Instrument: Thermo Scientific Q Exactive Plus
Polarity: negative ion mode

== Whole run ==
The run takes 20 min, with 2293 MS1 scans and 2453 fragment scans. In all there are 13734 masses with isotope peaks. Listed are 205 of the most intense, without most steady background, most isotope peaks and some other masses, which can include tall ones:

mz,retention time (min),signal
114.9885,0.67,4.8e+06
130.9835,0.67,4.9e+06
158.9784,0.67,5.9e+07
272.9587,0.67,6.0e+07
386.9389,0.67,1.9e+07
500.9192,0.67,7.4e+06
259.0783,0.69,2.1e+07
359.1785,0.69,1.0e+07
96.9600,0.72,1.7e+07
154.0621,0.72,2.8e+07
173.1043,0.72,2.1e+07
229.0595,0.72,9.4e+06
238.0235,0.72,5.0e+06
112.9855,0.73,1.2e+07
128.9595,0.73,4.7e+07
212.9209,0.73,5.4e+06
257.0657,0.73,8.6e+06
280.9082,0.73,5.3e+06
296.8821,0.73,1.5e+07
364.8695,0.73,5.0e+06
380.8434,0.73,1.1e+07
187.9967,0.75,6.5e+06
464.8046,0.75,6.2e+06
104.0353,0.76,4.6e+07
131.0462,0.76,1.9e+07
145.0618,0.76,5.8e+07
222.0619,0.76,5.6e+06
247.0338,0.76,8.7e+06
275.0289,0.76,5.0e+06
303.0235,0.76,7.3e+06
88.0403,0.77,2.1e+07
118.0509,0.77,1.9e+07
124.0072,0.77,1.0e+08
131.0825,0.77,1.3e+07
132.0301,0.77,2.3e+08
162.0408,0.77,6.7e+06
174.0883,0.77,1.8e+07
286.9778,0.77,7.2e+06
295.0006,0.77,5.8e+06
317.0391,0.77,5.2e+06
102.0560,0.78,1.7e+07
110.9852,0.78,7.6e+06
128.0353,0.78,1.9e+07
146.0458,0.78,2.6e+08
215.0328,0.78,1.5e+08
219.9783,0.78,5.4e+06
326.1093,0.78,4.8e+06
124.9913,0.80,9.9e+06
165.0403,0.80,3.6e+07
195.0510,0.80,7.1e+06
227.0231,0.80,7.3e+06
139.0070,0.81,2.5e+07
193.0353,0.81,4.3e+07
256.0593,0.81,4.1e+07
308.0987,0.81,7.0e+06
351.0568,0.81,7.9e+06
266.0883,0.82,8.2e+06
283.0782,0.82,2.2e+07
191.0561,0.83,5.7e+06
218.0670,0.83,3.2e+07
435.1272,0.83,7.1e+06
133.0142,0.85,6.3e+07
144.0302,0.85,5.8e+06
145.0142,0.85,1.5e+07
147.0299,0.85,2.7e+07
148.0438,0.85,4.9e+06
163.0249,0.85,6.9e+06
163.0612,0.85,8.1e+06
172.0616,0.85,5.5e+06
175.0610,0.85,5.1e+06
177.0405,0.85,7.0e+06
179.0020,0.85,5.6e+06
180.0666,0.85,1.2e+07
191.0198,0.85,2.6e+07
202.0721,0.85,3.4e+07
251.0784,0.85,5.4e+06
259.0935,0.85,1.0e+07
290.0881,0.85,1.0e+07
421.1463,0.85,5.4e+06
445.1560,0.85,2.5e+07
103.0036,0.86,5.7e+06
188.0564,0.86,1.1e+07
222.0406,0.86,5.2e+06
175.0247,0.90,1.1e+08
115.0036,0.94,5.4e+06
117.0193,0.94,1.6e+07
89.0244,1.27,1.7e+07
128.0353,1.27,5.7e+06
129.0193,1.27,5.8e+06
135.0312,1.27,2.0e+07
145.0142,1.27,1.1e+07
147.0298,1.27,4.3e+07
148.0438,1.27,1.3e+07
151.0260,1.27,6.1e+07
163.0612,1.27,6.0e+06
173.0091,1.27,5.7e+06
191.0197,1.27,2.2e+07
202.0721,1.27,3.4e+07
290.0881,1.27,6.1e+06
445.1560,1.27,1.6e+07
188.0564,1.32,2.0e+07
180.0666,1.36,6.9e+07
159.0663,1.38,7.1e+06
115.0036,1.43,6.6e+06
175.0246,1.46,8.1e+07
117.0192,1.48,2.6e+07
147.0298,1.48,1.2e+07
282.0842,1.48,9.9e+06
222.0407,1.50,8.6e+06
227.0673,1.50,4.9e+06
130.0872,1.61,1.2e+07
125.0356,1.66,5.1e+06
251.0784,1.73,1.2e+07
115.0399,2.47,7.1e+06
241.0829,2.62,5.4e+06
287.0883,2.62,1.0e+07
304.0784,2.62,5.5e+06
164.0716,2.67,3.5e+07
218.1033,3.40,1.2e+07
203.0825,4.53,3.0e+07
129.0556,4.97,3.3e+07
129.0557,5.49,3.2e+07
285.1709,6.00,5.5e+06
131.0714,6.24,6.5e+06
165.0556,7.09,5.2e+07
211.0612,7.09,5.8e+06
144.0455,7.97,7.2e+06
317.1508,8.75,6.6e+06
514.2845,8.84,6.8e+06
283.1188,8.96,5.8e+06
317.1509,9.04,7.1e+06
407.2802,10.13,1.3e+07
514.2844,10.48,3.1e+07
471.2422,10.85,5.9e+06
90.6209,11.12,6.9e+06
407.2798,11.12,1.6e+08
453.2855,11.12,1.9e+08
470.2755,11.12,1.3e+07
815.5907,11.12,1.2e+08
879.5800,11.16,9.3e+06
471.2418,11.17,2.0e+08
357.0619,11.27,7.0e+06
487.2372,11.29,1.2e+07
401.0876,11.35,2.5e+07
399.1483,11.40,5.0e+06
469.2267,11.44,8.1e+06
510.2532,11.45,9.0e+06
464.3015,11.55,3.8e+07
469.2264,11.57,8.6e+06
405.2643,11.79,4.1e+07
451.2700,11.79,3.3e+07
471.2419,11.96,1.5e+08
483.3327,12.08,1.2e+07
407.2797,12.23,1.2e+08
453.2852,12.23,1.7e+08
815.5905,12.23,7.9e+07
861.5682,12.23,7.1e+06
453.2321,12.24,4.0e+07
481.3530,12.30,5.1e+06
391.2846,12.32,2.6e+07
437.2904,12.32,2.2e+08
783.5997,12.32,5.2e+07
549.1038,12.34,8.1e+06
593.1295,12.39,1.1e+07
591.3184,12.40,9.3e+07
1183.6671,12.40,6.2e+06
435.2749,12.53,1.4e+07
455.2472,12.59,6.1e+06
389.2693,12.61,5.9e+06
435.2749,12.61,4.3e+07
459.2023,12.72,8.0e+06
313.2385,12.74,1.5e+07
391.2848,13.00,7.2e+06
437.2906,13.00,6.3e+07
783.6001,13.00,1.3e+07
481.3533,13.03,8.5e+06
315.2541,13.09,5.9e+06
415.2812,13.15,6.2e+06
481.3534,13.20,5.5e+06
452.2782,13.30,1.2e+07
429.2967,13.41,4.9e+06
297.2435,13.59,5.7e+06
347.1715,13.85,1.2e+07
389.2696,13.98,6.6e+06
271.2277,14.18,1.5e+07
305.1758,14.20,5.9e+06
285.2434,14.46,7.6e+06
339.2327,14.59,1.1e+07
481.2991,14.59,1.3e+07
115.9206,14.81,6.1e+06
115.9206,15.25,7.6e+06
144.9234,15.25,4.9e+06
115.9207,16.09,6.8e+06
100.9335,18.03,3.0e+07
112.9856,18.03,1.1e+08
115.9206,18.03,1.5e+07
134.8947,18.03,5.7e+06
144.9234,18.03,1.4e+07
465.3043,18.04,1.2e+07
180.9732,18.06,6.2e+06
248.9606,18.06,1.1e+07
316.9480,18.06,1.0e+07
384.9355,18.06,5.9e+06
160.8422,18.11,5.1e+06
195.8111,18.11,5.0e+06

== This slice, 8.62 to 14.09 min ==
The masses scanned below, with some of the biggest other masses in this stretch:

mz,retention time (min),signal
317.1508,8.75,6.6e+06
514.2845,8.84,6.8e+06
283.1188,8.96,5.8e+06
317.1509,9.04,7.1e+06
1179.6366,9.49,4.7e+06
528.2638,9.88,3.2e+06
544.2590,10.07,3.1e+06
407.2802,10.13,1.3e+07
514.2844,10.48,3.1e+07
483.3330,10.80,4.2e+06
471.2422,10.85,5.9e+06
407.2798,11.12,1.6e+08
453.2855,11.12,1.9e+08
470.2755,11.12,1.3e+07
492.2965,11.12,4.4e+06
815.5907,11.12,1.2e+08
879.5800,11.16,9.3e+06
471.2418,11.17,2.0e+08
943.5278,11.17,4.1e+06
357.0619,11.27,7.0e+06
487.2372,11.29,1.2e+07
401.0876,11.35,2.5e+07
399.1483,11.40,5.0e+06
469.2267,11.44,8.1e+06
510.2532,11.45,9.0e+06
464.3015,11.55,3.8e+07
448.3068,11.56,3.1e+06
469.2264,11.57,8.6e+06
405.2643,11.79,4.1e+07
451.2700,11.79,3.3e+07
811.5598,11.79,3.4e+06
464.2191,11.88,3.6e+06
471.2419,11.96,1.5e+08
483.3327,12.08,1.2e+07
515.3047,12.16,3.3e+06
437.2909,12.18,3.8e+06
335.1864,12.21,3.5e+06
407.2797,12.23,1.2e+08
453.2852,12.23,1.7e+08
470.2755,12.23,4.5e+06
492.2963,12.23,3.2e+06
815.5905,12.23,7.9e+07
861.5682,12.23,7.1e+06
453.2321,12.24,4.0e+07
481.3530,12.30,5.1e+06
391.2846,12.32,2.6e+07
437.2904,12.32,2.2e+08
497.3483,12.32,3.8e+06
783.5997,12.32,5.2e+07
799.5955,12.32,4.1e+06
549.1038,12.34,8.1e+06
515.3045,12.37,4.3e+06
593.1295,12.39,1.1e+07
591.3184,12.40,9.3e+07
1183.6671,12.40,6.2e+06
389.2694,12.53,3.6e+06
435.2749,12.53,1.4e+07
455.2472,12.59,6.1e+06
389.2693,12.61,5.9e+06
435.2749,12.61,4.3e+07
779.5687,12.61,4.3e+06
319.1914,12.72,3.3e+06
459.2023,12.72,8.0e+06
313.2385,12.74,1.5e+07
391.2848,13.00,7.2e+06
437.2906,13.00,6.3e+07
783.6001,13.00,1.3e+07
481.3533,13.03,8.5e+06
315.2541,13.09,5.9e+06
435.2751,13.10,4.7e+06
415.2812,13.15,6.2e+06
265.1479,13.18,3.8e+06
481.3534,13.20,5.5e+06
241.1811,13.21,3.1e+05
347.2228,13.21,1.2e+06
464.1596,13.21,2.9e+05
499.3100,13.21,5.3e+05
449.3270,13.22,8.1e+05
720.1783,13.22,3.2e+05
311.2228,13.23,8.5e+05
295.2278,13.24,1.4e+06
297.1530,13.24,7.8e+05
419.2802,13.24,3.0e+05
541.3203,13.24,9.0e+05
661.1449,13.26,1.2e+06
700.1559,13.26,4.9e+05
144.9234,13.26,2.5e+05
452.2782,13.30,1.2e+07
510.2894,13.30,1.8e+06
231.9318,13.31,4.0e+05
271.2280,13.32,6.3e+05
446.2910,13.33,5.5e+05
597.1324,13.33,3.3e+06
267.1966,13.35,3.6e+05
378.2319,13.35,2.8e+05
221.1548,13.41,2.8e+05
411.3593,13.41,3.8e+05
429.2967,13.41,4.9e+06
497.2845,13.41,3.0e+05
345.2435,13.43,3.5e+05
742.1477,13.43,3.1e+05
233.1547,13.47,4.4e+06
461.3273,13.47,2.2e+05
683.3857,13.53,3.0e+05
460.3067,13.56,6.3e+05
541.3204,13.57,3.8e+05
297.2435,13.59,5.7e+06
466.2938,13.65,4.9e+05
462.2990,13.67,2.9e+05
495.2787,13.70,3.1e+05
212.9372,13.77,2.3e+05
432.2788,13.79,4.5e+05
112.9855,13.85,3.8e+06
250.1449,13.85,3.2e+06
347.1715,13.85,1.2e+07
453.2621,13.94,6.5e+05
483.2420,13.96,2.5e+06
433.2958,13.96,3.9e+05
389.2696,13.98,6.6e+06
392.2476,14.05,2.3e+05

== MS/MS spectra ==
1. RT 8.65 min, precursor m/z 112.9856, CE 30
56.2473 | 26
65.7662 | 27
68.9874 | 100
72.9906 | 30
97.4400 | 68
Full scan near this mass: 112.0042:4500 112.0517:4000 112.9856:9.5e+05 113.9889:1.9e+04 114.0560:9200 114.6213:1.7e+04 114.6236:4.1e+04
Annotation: Ion formula C2F3O2-; adduct and structure open. A better scan would help confirm this. Some main peaks are unassigned, so the spectrum may be mixed.

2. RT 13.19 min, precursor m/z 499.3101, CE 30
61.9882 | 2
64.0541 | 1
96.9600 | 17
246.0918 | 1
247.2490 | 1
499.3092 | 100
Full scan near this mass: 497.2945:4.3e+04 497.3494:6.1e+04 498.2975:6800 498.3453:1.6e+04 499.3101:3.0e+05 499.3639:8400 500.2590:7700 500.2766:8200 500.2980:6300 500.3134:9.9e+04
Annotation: Best ion formula, uncertain: C27H47O6S-. (p = 0.67). Likely class: Steroids and steroid derivatives.
Peak formulas, by exact mass: 96.9600 HO4S- | 499.3092 C27H47O6S- (precursor)

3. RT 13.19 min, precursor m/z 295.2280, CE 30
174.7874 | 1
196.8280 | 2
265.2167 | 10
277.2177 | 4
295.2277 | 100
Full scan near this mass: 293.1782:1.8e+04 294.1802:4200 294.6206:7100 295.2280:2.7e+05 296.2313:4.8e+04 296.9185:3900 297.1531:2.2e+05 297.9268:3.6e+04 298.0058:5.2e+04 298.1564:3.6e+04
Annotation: Likely formula C18H32O3 ([M-H]-, ion C18H31O3-). (p = 0.74).
Chance of each structure for C18H32O3 [M-H]-: 16-(oxiran-2-yl)hexadec-9-enoic acid, O=C(O)CCCCCCCC=CCCCCCCC1CO1 26% | 16-(oxiran-2-yl)hexadec-8-enoic acid, O=C(O)CCCCCCC=CCCCCCCCC1CO1 11% | 16-(oxiran-2-yl)hexadec-5-enoic acid, O=C(O)CCCC=CCCCCCCCCCCC1CO1 7% | something else 56%
Peak formulas, by exact mass: 265.2167 C17H29O2- | 277.2177 C18H29O2- | 295.2277 C18H31O3- (precursor)

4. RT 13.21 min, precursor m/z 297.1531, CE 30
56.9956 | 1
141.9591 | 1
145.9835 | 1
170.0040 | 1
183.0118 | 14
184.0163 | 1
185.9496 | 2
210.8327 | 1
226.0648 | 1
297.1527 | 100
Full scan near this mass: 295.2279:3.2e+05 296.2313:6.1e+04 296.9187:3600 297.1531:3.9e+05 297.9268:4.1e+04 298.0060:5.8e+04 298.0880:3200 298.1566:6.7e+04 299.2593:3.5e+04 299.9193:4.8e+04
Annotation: Likely formula C16H26O3S ([M-H]-, ion C16H25O3S-). (p = 0.93). Likely class: Benzene and substituted derivatives. A better scan would help confirm this.
Chance of each structure for C16H26O3S [M-H]-: 4-decan-3-ylbenzenesulfonic acid, CCCCCCCC(CC)c1ccc(S(=O)(=O)O)cc1 17% | 4-decan-2-ylbenzenesulfonic acid, CCCCCCCCC(C)c1ccc(S(=O)(=O)O)cc1 6% | 4-decylbenzenesulfonic acid, CCCCCCCCCCc1ccc(S(=O)(=O)O)cc1 4% | 4-decan-5-ylbenzenesulfonic acid, CCCCCC(CCCC)c1ccc(S(=O)(=O)O)cc1 4% | C10-LAS, CCCCCCC(CCC)c1ccc(S(=O)(=O)O)cc1 3% | something else 66%
Peak formulas, by exact mass: 183.0118 C8H7O3S- | 297.1527 C16H25O3S- (precursor)

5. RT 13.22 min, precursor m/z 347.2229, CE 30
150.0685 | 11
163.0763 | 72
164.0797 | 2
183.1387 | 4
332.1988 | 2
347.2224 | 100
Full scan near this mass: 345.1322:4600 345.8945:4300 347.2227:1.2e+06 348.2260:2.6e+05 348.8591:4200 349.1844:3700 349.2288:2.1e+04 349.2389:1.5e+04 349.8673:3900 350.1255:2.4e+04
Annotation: Tentatively 7'-Carboxy-alpha-chromanol, Cc1c(C)c2c(c(C)c1O)CCC(C)(CCCC(C)CCC(=O)O)O2 (C21H32O4, [M-H]-). (p = 0.68). Likely class: Benzopyrans.
Chance of each structure for C21H32O4 [M-H]-: 7'-Carboxy-alpha-chromanol, Cc1c(C)c2c(c(C)c1O)CCC(C)(CCCC(C)CCC(=O)O)O2 68% | something else 32%
Peak formulas, by exact mass: 150.0685 C9H10O2-• | 163.0763 C10H11O2- | 183.1387 C11H19O2- | 347.2224 C21H31O4- (precursor)

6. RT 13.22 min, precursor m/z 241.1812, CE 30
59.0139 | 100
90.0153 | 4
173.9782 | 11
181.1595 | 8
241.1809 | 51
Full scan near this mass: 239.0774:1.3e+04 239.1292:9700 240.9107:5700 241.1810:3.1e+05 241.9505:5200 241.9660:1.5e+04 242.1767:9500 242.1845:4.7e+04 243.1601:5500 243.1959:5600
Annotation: Likely formula C14H26O3 ([M-H]-, ion C14H25O3-). (p = 0.89).
Peak formulas, by exact mass: 59.0139 C2H3O2- | 181.1595 C12H21O- | 241.1809 C14H25O3- (precursor)

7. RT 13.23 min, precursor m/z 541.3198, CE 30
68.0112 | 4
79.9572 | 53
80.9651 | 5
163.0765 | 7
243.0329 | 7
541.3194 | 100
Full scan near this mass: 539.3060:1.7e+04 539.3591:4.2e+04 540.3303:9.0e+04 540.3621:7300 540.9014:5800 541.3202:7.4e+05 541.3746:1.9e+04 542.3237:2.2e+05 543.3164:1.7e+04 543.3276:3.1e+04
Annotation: Likely formula C29H50O7S ([M-H]-, ion C29H49O7S-). (p = 0.94). Likely class: Prenol lipids.
Peak formulas, by exact mass: 80.9651 HO3S- | 163.0765 C10H11O2- | 243.0329 C10H11O5S- | 541.3194 C29H49O7S- (precursor)

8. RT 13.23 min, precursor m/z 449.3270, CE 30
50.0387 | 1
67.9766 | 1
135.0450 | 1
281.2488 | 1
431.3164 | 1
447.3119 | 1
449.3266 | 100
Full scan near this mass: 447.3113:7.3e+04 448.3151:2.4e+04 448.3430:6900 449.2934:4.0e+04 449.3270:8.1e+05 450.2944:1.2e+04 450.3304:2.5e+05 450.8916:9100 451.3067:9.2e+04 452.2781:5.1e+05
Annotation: Likely formula C27H46O5 ([M-H]-, ion C27H45O5-).

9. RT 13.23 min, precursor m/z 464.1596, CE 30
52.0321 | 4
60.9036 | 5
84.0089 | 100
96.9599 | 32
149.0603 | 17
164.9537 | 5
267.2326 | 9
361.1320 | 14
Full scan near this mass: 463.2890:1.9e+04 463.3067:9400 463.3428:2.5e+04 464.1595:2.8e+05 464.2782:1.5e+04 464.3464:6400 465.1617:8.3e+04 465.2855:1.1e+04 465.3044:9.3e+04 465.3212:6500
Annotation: Level 4: C19H31NO10S | [M-H]-.
Peak formulas, by exact mass: 84.0089 C3H2NO2- | 96.9599 HO4S- | 149.0603 C9H9O2- | 361.1320 C16H25O7S-

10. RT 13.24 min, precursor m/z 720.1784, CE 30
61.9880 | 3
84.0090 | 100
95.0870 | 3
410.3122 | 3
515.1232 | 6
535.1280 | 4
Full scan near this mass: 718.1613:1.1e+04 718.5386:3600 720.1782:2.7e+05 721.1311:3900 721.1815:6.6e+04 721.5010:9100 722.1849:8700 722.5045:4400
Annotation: Tentative formulas, best first: C32H34NO18- 0.83. If right, neutral C32H35NO18, [M-H]-. Under C32H34NO18-: peaks explained: 515.1232 C18H27O17-, 84.0090 C3H2NO2-.

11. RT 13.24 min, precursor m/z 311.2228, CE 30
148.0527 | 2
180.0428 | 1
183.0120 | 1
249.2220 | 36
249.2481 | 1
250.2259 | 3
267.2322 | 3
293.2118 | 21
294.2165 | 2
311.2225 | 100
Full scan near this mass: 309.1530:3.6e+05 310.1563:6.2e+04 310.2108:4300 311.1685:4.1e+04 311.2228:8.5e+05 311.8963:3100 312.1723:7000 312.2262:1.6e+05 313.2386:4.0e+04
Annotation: Likely the lipid FA 18:2;O2 (C18H32O4, [M-H]-). (p = 0.78).
Peak formulas, by exact mass: 249.2220 C17H29O- | 267.2322 C17H31O2- | 293.2118 C18H29O3- | 311.2225 C18H31O4- (precursor)

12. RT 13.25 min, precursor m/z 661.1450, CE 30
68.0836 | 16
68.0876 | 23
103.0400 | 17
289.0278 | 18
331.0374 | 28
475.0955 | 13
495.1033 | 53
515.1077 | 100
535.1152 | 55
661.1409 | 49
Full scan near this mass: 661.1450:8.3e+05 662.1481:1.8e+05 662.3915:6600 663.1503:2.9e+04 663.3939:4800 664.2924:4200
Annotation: Not annotated.

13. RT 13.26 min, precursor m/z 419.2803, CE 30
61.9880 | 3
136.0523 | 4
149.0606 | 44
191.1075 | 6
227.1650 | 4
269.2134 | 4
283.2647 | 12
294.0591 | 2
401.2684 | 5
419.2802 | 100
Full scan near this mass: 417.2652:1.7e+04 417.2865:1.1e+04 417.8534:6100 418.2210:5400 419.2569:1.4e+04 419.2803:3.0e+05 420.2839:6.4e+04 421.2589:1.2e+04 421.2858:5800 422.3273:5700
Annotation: Likely formula C25H40O5 ([M-H]-, ion C25H39O5-). (p = 0.97). Likely class: Prenol lipids.
Peak formulas, by exact mass: 149.0606 C9H9O2- | 191.1075 C12H15O2- | 227.1650 C13H23O3- | 283.2647 C18H35O2- | 401.2684 C25H37O4- | 419.2802 C25H39O5- (precursor)

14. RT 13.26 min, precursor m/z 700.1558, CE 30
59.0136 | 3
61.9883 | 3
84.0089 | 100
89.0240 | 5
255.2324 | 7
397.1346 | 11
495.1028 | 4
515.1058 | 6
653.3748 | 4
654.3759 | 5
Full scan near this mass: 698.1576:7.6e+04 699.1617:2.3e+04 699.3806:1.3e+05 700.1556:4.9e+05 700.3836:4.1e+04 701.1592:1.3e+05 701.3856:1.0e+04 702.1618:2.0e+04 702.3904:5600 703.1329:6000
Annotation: Tentative formulas, best first: C29H34NO17S- 0.10.

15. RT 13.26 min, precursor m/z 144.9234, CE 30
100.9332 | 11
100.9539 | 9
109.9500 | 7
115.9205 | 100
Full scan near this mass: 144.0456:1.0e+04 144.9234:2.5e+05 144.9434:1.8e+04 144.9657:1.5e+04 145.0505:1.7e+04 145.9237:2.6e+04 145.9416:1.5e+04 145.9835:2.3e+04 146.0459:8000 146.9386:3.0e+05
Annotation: Reads as inorganic or metal-containing ion. A better scan would help confirm this. (p = 0.77)

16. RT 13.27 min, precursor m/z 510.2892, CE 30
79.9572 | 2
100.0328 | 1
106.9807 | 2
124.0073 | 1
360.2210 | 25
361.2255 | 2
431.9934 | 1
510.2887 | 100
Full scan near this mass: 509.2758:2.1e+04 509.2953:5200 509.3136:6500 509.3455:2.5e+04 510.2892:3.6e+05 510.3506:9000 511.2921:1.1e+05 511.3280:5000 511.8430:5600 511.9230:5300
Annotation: Level 4: C27H45NO6S | [M-H]-.
Peak formulas, by exact mass: 106.9807 C2H3O3S- | 124.0073 C2H6NO3S- | 360.2210 C18H34NO4S- | 510.2887 C27H44NO6S- (precursor)

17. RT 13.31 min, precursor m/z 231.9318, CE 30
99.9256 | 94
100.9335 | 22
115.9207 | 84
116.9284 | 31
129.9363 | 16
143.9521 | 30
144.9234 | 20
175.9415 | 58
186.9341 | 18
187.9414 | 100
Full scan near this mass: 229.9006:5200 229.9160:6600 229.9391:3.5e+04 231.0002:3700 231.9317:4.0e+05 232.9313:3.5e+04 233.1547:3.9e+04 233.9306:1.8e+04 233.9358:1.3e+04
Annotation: Reads as inorganic or metal-containing ion. (p = 0.80)

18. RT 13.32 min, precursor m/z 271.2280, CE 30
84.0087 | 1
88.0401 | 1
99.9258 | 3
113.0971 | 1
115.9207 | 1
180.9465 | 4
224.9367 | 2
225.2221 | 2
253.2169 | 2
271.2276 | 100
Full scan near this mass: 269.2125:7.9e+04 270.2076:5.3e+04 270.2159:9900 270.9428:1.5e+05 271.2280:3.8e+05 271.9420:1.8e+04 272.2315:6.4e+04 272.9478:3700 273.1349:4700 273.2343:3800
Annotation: Ion formula C16H31O3-; adduct and structure open.

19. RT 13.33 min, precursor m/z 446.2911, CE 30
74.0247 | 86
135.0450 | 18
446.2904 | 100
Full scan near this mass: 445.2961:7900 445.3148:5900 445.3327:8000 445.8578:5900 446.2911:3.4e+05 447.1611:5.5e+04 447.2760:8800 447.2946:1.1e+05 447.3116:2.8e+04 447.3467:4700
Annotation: Likely formula C26H41NO5 ([M-H]-, ion C26H40NO5-). (p = 0.97).
Peak formulas, by exact mass: 74.0247 C2H4NO2- | 135.0450 C8H7O2- | 446.2904 C26H40NO5- (precursor)

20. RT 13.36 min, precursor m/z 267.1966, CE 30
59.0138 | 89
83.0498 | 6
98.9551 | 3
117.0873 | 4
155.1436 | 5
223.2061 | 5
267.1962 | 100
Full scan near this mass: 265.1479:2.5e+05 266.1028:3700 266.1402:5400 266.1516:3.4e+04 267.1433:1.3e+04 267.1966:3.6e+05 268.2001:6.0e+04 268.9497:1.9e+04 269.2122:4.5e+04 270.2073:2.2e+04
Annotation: Ion formula C16H27O3-; adduct and structure open. (p = 0.96).
Peak formulas, by exact mass: 59.0138 C2H3O2- | 83.0498 C5H7O- | 155.1436 C10H19O- | 223.2061 C15H27O- | 267.1962 C16H27O3- (precursor)

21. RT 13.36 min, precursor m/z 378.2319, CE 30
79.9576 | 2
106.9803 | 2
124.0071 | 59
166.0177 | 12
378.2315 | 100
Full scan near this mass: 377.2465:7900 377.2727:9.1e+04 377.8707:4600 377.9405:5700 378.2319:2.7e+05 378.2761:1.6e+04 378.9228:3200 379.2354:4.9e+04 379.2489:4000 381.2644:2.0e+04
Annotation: Likely formula C18H37NO5S ([M-H]-, ion C18H36NO5S-). (p = 1.00). Likely class: Fatty Acyls.
Chance of each structure for C18H37NO5S [M-H]-: CCCCCCCCCCCCCC(O)CC(=O)NCCS(=O)(=O)O (in silico) 23% | something else 77%
Peak formulas, by exact mass: 124.0071 C2H6NO3S- | 166.0177 C4H8NO4S- | 378.2315 C18H36NO5S- (precursor)

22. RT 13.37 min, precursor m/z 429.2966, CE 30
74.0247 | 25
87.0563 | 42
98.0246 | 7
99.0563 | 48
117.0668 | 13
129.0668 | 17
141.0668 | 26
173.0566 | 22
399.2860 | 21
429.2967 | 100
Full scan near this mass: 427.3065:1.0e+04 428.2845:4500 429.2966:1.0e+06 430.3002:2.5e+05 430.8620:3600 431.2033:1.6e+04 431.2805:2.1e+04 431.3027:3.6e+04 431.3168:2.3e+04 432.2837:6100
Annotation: Ion formula C22H41N2O6-; adduct and structure open. (p = 1.00). Likely class: Carboxylic acids and derivatives.
Peak formulas, by exact mass: 74.0247 C2H4NO2- | 87.0563 C3H7N2O- | 98.0246 C4H4NO2- | 99.0563 C4H7N2O- | 117.0668 C4H9N2O2- | 129.0668 C5H9N2O2- | 141.0668 C6H9N2O2- | 173.0566 C6H9N2O4- | 399.2860 C21H39N2O5- | 429.2967 C22H41N2O6- (precursor)

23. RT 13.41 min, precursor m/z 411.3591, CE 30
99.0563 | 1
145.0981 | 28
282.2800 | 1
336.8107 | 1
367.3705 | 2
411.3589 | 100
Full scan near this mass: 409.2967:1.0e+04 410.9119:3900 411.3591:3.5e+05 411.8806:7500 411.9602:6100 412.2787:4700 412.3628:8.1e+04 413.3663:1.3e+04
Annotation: Likely formula C24H48N2O3 ([M-H]-, ion C24H47N2O3-). (p = 0.84).
Chance of each structure for C24H48N2O3 [M-H]-: 2-amino-6-(octadecanoylamino)hexanoic acid, CCCCCCCCCCCCCCCCCC(=O)NCCCCC(N)C(=O)O 22% | Lys-C18:0, CCCCCCCCCCCCCCCCCC(=O)NC(CCCCN)C(=O)O 5% | something else 73%
Peak formulas, by exact mass: 99.0563 C4H7N2O- | 145.0981 C6H13N2O2- | 282.2800 C18H36NO- | 411.3589 C24H47N2O3- (precursor)

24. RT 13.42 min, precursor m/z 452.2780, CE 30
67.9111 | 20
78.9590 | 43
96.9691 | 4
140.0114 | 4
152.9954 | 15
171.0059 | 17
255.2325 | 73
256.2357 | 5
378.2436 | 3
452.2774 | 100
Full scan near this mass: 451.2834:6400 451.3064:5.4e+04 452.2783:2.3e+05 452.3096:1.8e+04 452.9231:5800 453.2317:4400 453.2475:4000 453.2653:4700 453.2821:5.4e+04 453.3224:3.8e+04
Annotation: Fragments are those of a lysophosphatidylethanolamine. Mass fits LPE 16:0, C21H44NO7P, as [M-H]-.
Peak formulas, by exact mass: 78.9590 O3P- | 96.9691 H2O4P- | 140.0114 C2H7NO4P- | 152.9954 C3H6O5P- | 171.0059 C3H8O6P- | 255.2325 C16H31O2- | 452.2774 C21H43NO7P- (precursor)

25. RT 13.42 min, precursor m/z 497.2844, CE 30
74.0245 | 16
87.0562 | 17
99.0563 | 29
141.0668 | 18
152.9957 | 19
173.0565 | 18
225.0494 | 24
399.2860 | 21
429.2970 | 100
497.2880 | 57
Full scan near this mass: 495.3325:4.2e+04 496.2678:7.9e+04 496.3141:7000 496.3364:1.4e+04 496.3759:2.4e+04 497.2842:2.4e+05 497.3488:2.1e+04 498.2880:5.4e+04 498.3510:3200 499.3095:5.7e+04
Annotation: No confident match or formula.

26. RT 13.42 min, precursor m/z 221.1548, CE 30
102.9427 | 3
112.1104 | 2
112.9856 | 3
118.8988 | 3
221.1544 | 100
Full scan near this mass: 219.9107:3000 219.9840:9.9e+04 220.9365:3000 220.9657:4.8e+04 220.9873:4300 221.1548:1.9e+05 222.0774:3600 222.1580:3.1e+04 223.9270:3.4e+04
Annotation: Best ion formula, uncertain: C14H21O2-.

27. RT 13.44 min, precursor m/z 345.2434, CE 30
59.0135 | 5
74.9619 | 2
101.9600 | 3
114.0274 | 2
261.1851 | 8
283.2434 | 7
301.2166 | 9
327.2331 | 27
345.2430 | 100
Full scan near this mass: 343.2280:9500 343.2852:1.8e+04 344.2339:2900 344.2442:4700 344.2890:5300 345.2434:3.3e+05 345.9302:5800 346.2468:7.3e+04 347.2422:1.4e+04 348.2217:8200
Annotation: Likely formula C22H34O3 ([M-H]-, ion C22H33O3-). (p = 0.99).
Peak formulas, by exact mass: 59.0135 C2H3O2- | 261.1851 C17H25O2- | 283.2434 C21H31- | 301.2166 C20H29O2- | 327.2331 C22H31O2- | 345.2430 C22H33O3- (precursor)

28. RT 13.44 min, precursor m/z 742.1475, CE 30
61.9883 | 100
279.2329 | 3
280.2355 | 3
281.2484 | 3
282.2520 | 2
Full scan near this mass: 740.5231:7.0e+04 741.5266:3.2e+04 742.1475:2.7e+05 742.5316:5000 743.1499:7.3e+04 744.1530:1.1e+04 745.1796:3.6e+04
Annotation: No confident match or formula.

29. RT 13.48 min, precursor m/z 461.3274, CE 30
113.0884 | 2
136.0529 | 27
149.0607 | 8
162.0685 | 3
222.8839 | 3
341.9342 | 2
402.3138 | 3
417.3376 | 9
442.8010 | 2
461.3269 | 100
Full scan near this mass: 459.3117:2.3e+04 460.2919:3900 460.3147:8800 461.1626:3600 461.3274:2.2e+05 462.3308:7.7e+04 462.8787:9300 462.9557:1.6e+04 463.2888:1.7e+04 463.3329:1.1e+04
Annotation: Likely formula C28H46O5 ([M-H]-, ion C28H45O5-). (p = 0.97). Likely class: Prenol lipids.
Peak formulas, by exact mass: 136.0529 C8H8O2-• | 149.0607 C9H9O2- | 402.3138 C26H42O3-• | 417.3376 C27H45O3- | 461.3269 C28H45O5- (precursor)

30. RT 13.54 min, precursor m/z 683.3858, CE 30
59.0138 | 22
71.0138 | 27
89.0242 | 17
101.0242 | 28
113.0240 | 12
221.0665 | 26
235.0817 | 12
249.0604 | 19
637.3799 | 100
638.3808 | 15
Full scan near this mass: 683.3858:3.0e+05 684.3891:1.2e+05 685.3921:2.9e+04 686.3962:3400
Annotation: Ion formula C32H59O15-; adduct and structure open. (p = 0.93).
Peak formulas, by exact mass: 59.0138 C2H3O2- | 71.0138 C3H3O2- | 89.0242 C3H5O3- | 101.0242 C4H5O3- | 113.0240 C5H5O3- | 221.0665 C8H13O7- | 235.0817 C9H15O7- | 249.0604 C9H13O8- | 637.3799 C31H57O13-

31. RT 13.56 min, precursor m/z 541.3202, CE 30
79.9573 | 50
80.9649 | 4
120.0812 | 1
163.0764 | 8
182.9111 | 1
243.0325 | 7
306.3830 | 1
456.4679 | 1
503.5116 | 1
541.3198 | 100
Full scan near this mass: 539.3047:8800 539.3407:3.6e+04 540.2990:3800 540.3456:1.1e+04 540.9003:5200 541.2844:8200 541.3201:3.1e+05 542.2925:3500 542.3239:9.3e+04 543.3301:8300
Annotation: Ion formula C29H49O7S-; adduct and structure open. (p = 0.94). Likely class: Prenol lipids.
Peak formulas, by exact mass: 80.9649 HO3S- | 163.0764 C10H11O2- | 243.0325 C10H11O5S- | 541.3198 C29H49O7S- (precursor)

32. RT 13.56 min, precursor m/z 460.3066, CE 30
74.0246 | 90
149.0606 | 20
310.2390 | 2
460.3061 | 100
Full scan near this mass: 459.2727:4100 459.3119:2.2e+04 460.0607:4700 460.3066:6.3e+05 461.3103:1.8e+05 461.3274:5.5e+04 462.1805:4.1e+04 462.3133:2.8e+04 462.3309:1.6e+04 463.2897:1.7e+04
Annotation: Ion formula C27H42NO5-; adduct and structure open. (p = 0.92).
Peak formulas, by exact mass: 74.0246 C2H4NO2- | 149.0606 C9H9O2- | 460.3061 C27H42NO5- (precursor)

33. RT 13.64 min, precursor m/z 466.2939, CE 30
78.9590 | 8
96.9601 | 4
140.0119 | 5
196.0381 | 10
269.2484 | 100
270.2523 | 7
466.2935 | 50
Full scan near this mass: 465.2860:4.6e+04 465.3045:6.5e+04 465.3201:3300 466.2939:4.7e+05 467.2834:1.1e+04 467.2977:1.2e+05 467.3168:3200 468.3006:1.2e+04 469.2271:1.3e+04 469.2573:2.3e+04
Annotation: lysophosphatidylethanolamine; LPE 17:0; C22H46NO7P; [M-H]-. The spectrum gives chain length, not branching or attachment site.
Peak formulas, by exact mass: 78.9590 O3P- | 140.0119 C2H7NO4P- | 196.0381 C5H11NO5P- | 269.2484 C17H33O2- | 466.2935 C22H45NO7P- (precursor)

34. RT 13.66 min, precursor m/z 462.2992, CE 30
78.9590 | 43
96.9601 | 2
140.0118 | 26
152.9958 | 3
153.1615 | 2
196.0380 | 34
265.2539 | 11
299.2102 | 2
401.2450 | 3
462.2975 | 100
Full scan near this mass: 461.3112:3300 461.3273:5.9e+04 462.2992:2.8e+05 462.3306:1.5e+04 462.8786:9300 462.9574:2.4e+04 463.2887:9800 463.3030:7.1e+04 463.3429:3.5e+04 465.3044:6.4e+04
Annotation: Ion formula C23H45NO6P-; adduct and structure open. (p = 1.00). Likely class: Glycerophospholipids.
Peak formulas, by exact mass: 78.9590 O3P- | 140.0118 C2H7NO4P- | 152.9958 C3H6O5P- | 196.0380 C5H11NO5P- | 265.2539 C18H33O- | 401.2450 C21H38O5P- | 462.2975 C23H45NO6P- (precursor)

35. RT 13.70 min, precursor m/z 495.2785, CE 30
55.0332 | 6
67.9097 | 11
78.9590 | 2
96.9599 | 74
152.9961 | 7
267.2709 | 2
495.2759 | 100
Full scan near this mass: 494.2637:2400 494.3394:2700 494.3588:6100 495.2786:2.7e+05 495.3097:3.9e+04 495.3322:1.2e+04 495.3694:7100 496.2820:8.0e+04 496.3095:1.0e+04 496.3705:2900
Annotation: Tentative formulas, best first: C27H43O6S- 0.31.

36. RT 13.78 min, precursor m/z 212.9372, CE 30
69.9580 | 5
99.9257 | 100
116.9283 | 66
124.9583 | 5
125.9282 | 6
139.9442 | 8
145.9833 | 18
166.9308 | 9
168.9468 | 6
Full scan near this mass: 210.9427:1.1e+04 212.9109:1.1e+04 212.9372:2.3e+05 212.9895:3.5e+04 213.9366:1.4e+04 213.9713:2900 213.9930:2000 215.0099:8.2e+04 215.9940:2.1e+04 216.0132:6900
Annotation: Reads as inorganic or metal-containing ion. (p = 0.80)

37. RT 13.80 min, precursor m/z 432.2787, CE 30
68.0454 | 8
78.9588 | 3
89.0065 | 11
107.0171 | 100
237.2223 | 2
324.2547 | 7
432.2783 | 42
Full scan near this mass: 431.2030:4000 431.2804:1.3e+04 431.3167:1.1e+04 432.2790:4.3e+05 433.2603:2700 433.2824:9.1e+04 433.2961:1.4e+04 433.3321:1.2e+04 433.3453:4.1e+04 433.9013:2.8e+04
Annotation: Likely formula C22H43NO5S ([M-H]-, ion C22H42NO5S-). (p = 0.97).
Chance of each structure for C22H43NO5S [M-H]-: CCCCCCCCCCCCCCCC(=O)NC(CSCC(O)CO)C(=O)O 49% | CCCCCCCCCCCCCCCC(=O)NC(CSC(CO)CO)C(=O)O 6% | something else 45%
Peak formulas, by exact mass: 89.0065 C3H5OS- | 107.0171 C3H7O2S- | 324.2547 C19H34NO3- | 432.2783 C22H42NO5S- (precursor)

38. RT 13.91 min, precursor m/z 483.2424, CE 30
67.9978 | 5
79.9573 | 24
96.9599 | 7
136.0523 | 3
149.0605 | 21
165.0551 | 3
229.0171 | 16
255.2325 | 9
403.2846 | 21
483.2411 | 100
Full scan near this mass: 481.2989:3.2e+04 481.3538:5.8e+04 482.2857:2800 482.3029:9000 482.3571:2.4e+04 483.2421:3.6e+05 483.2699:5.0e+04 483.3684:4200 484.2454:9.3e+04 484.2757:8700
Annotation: Likely formula C25H40O7S ([M-H]-, ion C25H39O7S-). (p = 0.89).
Chance of each structure for C25H40O7S [M-H]-: Cc1c(OS(=O)(=O)O)cc2c(c1C)OC(C)(CCCC(C)CCCC(C)CCC(=O)O)CC2 (in silico) 13% | something else 87%
Peak formulas, by exact mass: 96.9599 HO4S- | 136.0523 C8H8O2-• | 149.0605 C9H9O2- | 165.0551 C9H9O3- | 229.0171 C9H9O5S- | 255.2325 C16H31O2- | 403.2846 C25H39O4- | 483.2411 C25H39O7S- (precursor)

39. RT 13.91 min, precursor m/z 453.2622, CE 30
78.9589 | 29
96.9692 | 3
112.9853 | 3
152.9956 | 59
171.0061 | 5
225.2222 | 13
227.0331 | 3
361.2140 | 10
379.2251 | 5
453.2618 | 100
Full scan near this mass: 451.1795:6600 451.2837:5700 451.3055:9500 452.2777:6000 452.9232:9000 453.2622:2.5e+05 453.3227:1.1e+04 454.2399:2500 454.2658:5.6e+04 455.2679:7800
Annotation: Ion formula C21H42O8P-; adduct and structure open. (p = 0.99). Likely class: Glycerophospholipids.
Peak formulas, by exact mass: 78.9589 O3P- | 96.9692 H2O4P- | 152.9956 C3H6O5P- | 171.0061 C3H8O6P- | 225.2222 C15H29O- | 227.0331 C6H12O7P- | 361.2140 C18H34O5P- | 379.2251 C18H36O6P- | 453.2618 C21H42O8P- (precursor)

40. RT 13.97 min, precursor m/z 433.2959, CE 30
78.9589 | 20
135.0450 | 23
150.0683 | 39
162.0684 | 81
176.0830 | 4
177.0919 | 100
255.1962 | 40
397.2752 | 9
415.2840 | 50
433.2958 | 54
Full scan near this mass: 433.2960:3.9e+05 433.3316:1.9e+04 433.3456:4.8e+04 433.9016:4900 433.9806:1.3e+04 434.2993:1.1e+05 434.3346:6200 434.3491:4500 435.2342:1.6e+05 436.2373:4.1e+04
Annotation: Ion formula C26H41O5-; adduct and structure open. (p = 0.98).
Peak formulas, by exact mass: 135.0450 C8H7O2- | 150.0683 C9H10O2-• | 162.0684 C10H10O2-• | 177.0919 C11H13O2- | 255.1962 C15H27O3- | 397.2752 C26H37O3- | 415.2840 C26H39O4- | 433.2958 C26H41O5- (precursor)

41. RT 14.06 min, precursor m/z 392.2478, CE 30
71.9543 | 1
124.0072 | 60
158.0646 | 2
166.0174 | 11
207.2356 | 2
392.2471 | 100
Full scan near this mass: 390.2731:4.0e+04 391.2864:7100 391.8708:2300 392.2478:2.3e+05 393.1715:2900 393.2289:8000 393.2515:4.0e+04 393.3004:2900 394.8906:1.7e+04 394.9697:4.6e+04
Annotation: Likely formula C19H39NO5S ([M-H]-, ion C19H38NO5S-). (p = 0.77). Likely class: Fatty Acyls.
Chance of each structure for C19H39NO5S [M-H]-: CCCCCCCCCCCCCCC(O)CC(=O)NCCS(=O)(=O)O (in silico) 16% | something else 84%
Peak formulas, by exact mass: 124.0072 C2H6NO3S- | 166.0174 C4H8NO4S- | 392.2471 C19H38NO5S- (precursor)

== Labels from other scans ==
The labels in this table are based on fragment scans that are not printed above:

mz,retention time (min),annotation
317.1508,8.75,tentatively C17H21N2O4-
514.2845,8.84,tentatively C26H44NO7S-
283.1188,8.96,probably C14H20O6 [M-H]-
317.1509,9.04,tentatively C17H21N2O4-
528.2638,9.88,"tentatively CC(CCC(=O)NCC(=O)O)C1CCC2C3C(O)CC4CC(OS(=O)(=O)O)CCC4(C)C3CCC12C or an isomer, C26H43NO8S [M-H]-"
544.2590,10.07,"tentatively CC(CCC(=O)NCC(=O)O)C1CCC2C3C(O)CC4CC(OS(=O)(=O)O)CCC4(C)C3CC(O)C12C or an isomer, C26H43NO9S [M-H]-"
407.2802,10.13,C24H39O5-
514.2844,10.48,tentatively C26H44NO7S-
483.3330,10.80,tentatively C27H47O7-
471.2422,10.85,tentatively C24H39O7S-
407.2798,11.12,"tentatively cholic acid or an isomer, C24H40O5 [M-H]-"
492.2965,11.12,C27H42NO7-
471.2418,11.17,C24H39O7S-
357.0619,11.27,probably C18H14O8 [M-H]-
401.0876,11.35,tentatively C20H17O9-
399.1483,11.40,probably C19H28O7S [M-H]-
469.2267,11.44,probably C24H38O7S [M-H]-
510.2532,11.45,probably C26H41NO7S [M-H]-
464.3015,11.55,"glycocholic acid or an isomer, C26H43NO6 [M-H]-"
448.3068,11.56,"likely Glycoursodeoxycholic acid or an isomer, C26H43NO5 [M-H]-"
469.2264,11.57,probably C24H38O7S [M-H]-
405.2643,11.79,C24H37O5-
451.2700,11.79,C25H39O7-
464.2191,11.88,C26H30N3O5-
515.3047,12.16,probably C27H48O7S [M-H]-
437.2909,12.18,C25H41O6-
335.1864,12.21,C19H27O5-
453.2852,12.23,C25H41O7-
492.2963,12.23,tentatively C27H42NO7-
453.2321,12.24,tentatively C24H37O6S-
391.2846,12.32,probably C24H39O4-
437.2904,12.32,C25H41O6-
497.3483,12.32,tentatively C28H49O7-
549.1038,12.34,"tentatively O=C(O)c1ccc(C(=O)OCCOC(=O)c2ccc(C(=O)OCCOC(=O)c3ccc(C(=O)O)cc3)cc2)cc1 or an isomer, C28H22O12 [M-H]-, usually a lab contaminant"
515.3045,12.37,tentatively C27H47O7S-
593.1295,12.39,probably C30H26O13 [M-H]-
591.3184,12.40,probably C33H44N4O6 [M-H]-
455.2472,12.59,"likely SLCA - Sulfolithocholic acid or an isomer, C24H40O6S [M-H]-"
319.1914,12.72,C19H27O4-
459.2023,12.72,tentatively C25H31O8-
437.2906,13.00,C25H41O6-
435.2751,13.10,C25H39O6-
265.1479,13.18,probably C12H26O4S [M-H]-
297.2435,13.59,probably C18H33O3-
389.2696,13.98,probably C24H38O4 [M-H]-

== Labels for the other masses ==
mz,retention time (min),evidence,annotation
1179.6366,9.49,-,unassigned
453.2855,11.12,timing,probably [M+HCOO]- of the molecule that gives 407.2798 (tentatively cholic acid or an isomer)
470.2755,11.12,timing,probably [M+NO3]- of the molecule that gives 407.2798 (tentatively cholic acid or an isomer)
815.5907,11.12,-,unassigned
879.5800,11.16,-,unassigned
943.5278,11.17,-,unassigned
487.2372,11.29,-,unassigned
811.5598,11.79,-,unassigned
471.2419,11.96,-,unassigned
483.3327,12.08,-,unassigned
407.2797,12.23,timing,probably [M-H]- of the molecule that gives 453.2852 (C24H40O5)
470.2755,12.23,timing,probably [M+NO3]- of the molecule that gives 453.2852 (C24H40O5)
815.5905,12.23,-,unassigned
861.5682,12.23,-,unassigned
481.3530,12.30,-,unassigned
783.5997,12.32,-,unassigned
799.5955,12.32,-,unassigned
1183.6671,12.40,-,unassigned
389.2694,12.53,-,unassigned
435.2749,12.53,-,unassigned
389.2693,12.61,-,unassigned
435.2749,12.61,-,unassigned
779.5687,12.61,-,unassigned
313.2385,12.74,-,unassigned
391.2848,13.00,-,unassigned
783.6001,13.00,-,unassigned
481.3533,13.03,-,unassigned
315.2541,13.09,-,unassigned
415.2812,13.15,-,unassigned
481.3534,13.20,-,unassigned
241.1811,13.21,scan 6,probably C14H26O3 [M-H]-
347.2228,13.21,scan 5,"tentatively 7'-Carboxy-alpha-chromanol, C21H32O4 [M-H]-"
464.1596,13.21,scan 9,probably C19H31NO10S [M-H]-
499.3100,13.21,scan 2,tentatively C27H47O6S-
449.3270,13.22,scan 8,probably C27H46O5 [M-H]-
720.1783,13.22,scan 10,unassigned
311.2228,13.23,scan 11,"likely FA 18:2;O2, C18H32O4 [M-H]-"
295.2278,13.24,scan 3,probably C18H32O3 [M-H]-
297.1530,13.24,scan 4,probably C16H26O3S [M-H]-
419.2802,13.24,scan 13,probably C25H40O5 [M-H]-
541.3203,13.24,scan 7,probably C29H50O7S [M-H]-
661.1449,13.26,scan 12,unassigned
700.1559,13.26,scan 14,unassigned
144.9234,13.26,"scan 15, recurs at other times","probably an inorganic or metal-containing ion (perhaps background, or a peak's tail)"
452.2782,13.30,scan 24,"LPE 16:0, C21H44NO7P [M-H]-"
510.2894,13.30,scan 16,probably C27H45NO6S [M-H]-
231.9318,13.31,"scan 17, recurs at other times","probably an inorganic or metal-containing ion (perhaps background, or a peak's tail)"
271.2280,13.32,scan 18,probably C16H31O3-
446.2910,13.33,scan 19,probably C26H41NO5 [M-H]-
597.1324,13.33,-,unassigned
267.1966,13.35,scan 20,C16H27O3-
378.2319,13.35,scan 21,probably C18H37NO5S [M-H]-
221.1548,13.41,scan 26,tentatively C14H21O2-
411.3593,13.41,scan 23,probably C24H48N2O3 [M-H]-
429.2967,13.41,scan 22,C22H41N2O6-
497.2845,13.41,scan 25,unassigned
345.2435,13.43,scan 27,probably C22H34O3 [M-H]-
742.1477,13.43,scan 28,unassigned
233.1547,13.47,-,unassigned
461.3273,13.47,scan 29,probably C28H46O5 [M-H]-
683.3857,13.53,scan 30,C32H59O15-
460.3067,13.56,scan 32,C27H42NO5-
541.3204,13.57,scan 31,C29H49O7S-
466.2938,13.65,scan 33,"LPE 17:0, C22H46NO7P [M-H]-"
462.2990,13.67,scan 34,C23H45NO6P-
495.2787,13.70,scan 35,unassigned
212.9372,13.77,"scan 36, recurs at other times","probably an inorganic or metal-containing ion (perhaps background, or a peak's tail)"
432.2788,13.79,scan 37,probably C22H43NO5S [M-H]-
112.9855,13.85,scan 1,probably C2F3O2- (the spectrum may be mixed)
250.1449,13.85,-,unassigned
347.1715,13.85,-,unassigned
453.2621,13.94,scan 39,C21H42O8P-
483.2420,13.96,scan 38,probably C25H40O7S [M-H]-
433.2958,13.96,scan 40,C26H41O5-
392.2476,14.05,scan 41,probably C19H39NO5S [M-H]-

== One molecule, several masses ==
- At 11.12 min, 3 masses probably come from one molecule, tentatively cholic acid or an isomer (C24H40O5): 407.2798 [M-H]-, 453.2855 [M+HCOO]- and 470.2755 [M+NO3]-.
- At 12.23 min, 3 masses probably come from one molecule, C24H40O5: 453.2852 [M+HCOO]-, 407.2797 [M-H]- and 470.2755 [M+NO3]-.